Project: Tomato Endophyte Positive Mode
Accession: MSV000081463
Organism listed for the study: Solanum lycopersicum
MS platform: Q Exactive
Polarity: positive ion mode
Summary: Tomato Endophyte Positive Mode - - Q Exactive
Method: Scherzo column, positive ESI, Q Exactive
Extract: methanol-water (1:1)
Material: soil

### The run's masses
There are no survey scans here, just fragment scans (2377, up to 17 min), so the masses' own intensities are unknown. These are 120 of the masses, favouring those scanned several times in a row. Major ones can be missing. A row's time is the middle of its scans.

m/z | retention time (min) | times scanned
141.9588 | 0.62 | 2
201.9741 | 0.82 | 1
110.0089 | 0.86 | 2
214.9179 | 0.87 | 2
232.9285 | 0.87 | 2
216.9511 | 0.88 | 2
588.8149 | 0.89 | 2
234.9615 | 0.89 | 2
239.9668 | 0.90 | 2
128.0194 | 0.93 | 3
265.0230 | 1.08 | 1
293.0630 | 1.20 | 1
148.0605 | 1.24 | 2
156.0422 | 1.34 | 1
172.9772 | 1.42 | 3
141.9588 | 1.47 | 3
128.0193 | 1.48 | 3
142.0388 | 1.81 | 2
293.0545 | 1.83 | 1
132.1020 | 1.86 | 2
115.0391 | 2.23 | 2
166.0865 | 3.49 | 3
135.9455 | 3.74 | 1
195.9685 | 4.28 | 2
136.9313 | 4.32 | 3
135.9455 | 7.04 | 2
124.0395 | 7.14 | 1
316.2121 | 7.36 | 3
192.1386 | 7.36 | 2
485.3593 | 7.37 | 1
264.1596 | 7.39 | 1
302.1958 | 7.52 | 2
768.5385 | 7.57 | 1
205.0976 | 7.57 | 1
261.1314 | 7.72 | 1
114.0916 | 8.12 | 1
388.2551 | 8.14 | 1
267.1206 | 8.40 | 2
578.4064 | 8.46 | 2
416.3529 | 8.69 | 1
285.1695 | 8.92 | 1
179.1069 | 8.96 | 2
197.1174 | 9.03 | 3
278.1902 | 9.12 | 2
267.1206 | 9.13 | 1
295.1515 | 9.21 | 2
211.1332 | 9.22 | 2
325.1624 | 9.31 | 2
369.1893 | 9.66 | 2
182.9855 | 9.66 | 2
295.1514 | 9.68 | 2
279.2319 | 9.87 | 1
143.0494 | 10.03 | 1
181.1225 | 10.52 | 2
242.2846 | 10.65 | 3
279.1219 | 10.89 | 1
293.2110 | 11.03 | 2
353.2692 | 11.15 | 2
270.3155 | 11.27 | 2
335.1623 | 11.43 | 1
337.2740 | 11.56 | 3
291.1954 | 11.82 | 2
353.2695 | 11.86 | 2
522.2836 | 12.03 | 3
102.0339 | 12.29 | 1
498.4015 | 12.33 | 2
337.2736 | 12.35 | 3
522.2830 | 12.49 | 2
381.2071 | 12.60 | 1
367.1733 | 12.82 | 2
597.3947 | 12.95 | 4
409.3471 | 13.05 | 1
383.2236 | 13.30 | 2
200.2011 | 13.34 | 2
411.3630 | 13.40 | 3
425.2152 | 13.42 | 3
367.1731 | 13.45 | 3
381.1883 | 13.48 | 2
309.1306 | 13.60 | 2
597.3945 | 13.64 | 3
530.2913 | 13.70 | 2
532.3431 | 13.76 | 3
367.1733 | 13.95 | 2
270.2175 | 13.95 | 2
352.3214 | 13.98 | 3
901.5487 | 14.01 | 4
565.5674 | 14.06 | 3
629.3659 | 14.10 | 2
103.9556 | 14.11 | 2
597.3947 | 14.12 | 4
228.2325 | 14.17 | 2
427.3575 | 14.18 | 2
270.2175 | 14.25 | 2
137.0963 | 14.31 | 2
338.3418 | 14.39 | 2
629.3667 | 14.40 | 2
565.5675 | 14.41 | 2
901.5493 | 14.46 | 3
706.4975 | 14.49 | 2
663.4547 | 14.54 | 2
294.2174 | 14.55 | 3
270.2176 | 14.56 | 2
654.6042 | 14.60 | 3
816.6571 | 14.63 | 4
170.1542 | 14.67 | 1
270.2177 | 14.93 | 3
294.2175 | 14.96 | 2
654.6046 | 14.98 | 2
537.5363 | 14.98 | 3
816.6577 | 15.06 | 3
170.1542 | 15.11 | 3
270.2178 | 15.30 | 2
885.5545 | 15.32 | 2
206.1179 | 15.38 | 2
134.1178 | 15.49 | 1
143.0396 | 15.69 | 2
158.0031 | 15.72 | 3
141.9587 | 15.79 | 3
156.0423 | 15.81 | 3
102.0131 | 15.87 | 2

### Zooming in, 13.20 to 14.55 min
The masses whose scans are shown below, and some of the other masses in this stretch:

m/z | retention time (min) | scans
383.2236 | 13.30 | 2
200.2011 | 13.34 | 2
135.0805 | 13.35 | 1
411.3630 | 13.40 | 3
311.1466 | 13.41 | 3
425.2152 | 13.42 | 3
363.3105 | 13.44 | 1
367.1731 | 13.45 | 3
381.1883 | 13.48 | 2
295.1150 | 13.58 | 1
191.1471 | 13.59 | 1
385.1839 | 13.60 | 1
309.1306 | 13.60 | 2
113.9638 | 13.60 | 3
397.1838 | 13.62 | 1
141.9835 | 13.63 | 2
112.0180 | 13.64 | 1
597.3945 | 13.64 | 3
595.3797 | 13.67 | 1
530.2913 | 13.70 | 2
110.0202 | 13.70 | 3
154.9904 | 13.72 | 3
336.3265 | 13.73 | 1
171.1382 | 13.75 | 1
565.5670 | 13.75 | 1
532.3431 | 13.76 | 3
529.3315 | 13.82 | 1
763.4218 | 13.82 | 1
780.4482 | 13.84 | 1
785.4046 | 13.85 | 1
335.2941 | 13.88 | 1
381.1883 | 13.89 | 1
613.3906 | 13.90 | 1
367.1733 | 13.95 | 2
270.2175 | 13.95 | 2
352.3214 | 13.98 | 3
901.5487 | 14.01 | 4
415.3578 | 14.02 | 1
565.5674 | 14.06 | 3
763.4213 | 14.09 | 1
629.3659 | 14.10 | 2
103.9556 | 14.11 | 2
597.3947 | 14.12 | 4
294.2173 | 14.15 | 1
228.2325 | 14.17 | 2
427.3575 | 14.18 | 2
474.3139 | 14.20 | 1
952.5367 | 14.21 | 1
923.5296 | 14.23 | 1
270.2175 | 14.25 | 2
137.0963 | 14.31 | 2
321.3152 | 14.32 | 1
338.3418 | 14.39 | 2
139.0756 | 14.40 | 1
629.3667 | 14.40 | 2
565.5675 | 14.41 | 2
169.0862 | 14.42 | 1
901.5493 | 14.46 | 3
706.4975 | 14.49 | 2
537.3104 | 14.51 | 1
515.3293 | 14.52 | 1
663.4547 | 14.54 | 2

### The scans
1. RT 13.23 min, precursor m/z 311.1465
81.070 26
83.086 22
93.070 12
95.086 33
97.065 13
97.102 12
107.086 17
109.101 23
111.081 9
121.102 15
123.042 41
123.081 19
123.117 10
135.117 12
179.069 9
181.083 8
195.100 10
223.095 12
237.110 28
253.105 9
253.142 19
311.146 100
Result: Ion formula probably C14H24NaO6+. A better scan would help confirm this.

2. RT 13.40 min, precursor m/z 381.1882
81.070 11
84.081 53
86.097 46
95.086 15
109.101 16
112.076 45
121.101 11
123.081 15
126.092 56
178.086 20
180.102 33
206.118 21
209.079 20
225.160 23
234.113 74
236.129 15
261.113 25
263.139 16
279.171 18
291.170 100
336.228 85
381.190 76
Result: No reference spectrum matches. Formula: undetermined. Fragments with one fitting formula: 126.092 C7H12NO+, 109.101 C8H13+, 95.086 C7H11+, 86.097 C5H12N+, 84.081 C5H10N+.

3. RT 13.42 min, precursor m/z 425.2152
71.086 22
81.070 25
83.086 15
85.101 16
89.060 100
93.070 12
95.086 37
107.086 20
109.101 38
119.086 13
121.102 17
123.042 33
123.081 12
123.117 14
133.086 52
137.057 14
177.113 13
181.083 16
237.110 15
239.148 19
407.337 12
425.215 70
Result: Ion formula probably C20H34NaO8+.

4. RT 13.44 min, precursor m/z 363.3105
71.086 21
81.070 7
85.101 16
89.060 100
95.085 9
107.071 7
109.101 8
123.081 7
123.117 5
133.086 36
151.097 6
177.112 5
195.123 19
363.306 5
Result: Fragment formulas: 195.123 C8H19O5+, 95.085 C7H11+, 85.101 C6H13+, 71.086 C5H11+. Tentatively 3,6,9,12-Tetraoxatetracosan-1-ol, CCCCCCCCCCCCOCCOCCOCCOCCO or a related isomer (C20H42O5, [M+H]+). Likely class: Organooxygen compounds.
Structure candidates for C20H42O5 [M+H]+, most likely first: 30% 3,6,9,12-Tetraoxatetracosan-1-ol, CCCCCCCCCCCCOCCOCCOCCOCCO; 3% 2-[2-[2-[2-(3-methylundecoxy)ethoxy]ethoxy]ethoxy]ethanol, CCCCCCCCC(C)CCOCCOCCOCCOCCO; 67% other

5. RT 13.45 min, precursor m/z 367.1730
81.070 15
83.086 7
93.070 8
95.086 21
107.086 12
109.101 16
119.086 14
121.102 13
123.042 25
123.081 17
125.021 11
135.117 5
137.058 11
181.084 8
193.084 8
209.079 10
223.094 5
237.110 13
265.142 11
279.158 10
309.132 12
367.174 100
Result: C17H28NaO7+; most likely C17H28O7 as [M+Na]+. No structure assigned.

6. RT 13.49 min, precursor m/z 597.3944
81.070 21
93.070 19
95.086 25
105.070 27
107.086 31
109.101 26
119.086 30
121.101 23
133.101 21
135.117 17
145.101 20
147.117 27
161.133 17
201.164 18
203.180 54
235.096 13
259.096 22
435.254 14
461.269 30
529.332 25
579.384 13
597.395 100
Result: Peaks explained: 461.269 C30H37O4+, 203.180 C15H23+, 147.117 C11H15+, 119.086 C9H11+, 107.086 C8H11+, 105.070 C8H9+. Ion formula probably C40H53O4+.

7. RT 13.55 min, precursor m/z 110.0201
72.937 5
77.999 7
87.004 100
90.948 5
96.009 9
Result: Likely inorganic or metal-containing ion.

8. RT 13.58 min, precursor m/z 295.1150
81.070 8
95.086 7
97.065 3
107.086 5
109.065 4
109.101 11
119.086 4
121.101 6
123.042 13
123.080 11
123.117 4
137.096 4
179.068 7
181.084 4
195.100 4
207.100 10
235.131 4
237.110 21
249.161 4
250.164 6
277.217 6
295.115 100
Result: Ion formula probably C13H20NaO6+. A better scan would help confirm this.

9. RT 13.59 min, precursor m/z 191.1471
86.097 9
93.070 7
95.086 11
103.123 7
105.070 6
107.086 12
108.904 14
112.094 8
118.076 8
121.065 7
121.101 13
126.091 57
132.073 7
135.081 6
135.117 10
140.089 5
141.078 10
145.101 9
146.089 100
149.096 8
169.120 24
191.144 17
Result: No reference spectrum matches. Formula: undetermined. Mass differences fit C2H7N to 146.089.

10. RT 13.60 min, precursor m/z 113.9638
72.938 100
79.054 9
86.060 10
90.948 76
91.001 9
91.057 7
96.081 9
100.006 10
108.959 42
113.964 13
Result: Likely iron adduct ion: FeC2H4NO+.

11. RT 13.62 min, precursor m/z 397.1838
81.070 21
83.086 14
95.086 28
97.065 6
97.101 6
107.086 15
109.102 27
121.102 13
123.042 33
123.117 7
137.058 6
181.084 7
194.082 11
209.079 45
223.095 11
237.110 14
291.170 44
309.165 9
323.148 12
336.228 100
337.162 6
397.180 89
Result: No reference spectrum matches. Formula: undetermined. Fragments with one fitting formula: 109.102 C8H13+, 107.086 C8H11+, 95.086 C7H11+, 83.086 C6H11+, 81.070 C6H9+.

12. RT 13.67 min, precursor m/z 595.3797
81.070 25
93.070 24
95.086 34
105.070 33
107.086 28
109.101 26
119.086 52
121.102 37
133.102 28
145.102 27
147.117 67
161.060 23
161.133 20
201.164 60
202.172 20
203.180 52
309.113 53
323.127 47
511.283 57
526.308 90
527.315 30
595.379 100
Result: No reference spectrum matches. Ranked ion formulas (unconfirmed): C40H51O4+, score 0.47. Mass differences fit C5H8 to 527.315. Fragments with one fitting formula: 147.117 C11H15+, 121.102 C9H13+, 119.086 C9H11+, 105.070 C8H9+, 95.086 C7H11+.

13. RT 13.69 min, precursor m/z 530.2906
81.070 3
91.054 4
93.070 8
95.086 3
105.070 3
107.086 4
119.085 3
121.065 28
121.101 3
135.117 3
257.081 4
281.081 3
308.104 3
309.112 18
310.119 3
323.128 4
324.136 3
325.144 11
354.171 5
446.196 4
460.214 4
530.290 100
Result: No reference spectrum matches. Ranked ion formulas (unconfirmed): C33H40NO5+, score 0.69. Assuming C33H40NO5+: peaks explained: 309.112 C19H17O4+, 121.065 C8H9O+.

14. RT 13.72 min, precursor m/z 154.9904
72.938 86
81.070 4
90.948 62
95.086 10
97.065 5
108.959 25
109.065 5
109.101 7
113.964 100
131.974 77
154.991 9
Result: Likely inorganic or metal-containing ion.

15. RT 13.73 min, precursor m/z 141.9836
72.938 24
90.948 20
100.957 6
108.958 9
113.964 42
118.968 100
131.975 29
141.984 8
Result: Likely inorganic or metal-containing ion.

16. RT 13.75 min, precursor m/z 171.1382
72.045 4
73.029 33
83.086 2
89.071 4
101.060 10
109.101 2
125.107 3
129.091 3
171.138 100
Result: A weak lead: FA 10:1, C10H18O2, [M+H]+.

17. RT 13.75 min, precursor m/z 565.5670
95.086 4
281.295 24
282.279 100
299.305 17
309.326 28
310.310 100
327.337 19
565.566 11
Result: [M+H]+ of C36H72N2O2; probably N-[2-(hexadecanoylamino)ethyl]octadecanamide, CCCCCCCCCCCCCCCCCC(=O)NCCNC(=O)CCCCCCCCCCCCCCC or a near isomer. Likely class: Fatty Acyls.

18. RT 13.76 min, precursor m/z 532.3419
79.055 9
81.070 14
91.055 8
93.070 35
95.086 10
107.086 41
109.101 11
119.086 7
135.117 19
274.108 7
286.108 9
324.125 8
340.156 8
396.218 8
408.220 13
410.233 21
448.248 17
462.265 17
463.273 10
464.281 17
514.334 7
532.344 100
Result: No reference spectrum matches. Ranked ion formulas (unconfirmed): C34H46NO4+, score 0.79. Mass differences fit C5H8 to 464.281. Fragments with one fitting formula: 135.117 C10H15+, 109.101 C8H13+, 107.086 C8H11+, 93.070 C7H9+, 81.070 C6H9+.

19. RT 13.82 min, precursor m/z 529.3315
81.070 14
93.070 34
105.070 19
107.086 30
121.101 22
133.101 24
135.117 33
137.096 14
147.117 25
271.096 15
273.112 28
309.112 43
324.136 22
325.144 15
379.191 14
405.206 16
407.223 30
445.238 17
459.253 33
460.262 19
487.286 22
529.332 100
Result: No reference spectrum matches. Ranked ion formulas (unconfirmed): C35H45O4+, score 0.84. Mass differences fit C3H6 to 487.286. Fragments with one fitting formula: 147.117 C11H15+, 135.117 C10H15+, 133.101 C10H13+, 107.086 C8H11+, 93.070 C7H9+.

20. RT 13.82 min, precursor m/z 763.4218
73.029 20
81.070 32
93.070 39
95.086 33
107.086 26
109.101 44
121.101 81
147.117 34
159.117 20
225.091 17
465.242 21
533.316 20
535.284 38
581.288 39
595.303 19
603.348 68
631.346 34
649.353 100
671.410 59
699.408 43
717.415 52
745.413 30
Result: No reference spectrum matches. Formula: undetermined. Mass differences fit H2O to 745.413, CH2O2 to 717.415, CH2O2 + H2O to 699.408. Fragments with one fitting formula: 147.117 C11H15+, 121.101 C9H13+, 109.101 C8H13+, 95.086 C7H11+, 93.070 C7H9+.

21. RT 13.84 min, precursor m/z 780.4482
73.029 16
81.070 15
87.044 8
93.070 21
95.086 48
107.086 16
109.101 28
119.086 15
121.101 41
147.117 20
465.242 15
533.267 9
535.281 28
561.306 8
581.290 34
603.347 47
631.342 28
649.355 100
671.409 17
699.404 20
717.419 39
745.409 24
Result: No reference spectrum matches. Formula: undetermined. Mass differences fit H2O + NH3 to 745.409. Fragments with one fitting formula: 147.117 C11H15+, 121.101 C9H13+, 109.101 C8H13+, 95.086 C7H11+, 93.070 C7H9+.

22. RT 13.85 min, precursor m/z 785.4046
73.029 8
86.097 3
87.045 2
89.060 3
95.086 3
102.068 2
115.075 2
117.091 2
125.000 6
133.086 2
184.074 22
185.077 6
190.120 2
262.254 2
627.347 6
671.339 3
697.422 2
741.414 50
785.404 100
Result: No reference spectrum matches. Formula: undetermined. Mass differences fit CO2 to 741.414. Fragments with one fitting formula: 95.086 C7H11+, 89.060 C4H9O2+, 86.097 C5H12N+, 73.029 C3H5O2+.

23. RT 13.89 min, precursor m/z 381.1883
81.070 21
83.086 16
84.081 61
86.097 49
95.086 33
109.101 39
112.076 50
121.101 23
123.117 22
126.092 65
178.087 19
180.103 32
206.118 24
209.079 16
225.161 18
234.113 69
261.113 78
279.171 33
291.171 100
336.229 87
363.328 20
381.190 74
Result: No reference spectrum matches. Formula: undetermined. Fragments with one fitting formula: 112.076 C6H10NO+, 109.101 C8H13+, 95.086 C7H11+, 86.097 C5H12N+, 84.081 C5H10N+.

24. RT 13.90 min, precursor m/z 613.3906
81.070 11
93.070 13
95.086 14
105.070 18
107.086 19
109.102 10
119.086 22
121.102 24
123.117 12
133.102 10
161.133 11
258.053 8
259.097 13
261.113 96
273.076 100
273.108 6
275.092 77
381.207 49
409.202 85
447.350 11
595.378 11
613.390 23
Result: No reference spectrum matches. Ranked ion formulas (unconfirmed): C40H53O5+, score 0.81. Top candidate: [M+H]+ of C40H52O5. Fragments with one fitting formula: 121.102 C9H13+, 119.086 C9H11+, 107.086 C8H11+, 105.070 C8H9+, 95.086 C7H11+.

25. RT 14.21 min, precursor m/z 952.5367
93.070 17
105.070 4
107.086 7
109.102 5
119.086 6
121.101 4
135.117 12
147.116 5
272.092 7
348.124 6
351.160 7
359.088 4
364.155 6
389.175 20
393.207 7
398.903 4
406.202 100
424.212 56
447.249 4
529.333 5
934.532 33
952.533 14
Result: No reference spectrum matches. Formula: undetermined. Fragments with one fitting formula: 135.117 C10H15+, 119.086 C9H11+, 107.086 C8H11+, 93.070 C7H9+.

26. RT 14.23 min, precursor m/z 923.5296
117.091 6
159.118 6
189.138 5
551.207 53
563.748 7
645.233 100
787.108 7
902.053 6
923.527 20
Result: Ion formula probably C55H72N4NaO7+.

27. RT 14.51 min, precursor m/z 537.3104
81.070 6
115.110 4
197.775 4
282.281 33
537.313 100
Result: Ion formula probably C31H47NaO4P+. This ion alone may not settle the call.

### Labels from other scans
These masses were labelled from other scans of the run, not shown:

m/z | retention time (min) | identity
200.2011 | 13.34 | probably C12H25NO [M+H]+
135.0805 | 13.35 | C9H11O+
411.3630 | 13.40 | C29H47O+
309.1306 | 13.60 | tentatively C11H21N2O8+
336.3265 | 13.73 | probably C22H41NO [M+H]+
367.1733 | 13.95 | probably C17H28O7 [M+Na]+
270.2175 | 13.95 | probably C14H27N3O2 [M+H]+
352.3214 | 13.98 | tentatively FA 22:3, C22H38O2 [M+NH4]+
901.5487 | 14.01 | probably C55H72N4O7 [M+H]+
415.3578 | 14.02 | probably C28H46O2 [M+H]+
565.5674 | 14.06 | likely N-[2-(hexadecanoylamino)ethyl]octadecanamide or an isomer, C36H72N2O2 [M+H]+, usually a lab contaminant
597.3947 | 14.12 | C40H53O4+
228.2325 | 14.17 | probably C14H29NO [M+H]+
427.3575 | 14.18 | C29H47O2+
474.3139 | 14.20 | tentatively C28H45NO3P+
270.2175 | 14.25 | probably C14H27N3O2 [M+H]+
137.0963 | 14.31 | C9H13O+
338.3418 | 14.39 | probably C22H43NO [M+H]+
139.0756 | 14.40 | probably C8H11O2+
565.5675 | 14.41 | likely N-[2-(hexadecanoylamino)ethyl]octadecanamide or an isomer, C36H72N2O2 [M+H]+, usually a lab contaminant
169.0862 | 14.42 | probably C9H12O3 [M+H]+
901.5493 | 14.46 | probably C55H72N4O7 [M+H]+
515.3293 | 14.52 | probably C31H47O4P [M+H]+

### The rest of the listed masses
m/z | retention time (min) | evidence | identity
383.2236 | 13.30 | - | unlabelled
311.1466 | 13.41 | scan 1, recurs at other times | tentatively C14H24NaO6+ (perhaps background, or a peak's tail)
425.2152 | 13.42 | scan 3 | tentatively C20H34NaO8+
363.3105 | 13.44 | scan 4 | tentatively 3,6,9,12-Tetraoxatetracosan-1-ol or an isomer, C20H42O5 [M+H]+, usually a lab contaminant
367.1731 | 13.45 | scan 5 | probably C17H28O7 [M+Na]+
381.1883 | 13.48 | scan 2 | unlabelled
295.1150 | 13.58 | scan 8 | tentatively C13H20NaO6+
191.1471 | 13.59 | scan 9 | unlabelled
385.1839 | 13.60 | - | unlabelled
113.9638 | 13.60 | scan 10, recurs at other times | probably an iron adduct ion (perhaps background, or a peak's tail)
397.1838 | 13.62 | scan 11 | unlabelled
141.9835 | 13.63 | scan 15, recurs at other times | probably an inorganic or metal-containing ion (perhaps background, or a peak's tail)
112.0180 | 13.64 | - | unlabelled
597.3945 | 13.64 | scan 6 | tentatively C40H53O4+
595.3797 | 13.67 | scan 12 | unlabelled
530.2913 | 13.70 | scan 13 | unlabelled
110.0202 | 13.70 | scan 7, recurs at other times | probably an inorganic or metal-containing ion (perhaps background, or a peak's tail)
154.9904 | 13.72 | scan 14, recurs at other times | probably an inorganic or metal-containing ion (perhaps background, or a peak's tail)
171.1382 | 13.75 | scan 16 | tentatively FA 10:1, C10H18O2 [M+H]+
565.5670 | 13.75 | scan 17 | likely N-[2-(hexadecanoylamino)ethyl]octadecanamide or an isomer, C36H72N2O2 [M+H]+, usually a lab contaminant
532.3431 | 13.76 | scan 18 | unlabelled
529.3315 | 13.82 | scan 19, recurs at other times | unlabelled (perhaps background, or a peak's tail)
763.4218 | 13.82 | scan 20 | unlabelled
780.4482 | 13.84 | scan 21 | unlabelled
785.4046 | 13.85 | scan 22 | unlabelled
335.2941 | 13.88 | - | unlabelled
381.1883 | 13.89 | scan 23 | unlabelled
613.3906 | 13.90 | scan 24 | unlabelled
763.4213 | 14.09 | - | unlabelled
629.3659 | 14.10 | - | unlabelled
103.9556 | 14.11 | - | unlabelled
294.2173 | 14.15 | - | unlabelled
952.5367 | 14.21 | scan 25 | unlabelled
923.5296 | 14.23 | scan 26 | tentatively C55H72N4NaO7+
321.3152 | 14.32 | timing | probably [M+H-NH3]+ of the molecule that gives 338.3418 (C22H43NO)
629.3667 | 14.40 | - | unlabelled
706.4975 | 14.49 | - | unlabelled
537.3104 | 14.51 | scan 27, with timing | probably [M+Na]+ of the molecule that gives 515.3293 (C31H47O4P)
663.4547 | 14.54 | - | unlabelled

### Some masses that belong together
- At 14.39 min, 2 masses probably come from one molecule, C22H43NO: 338.3418 [M+H]+ and 321.3152 [M+H-NH3]+.
- At 14.52 min, 2 masses probably come from one molecule, C31H47O4P: 515.3293 [M+H]+ and 537.3104 [M+Na]+.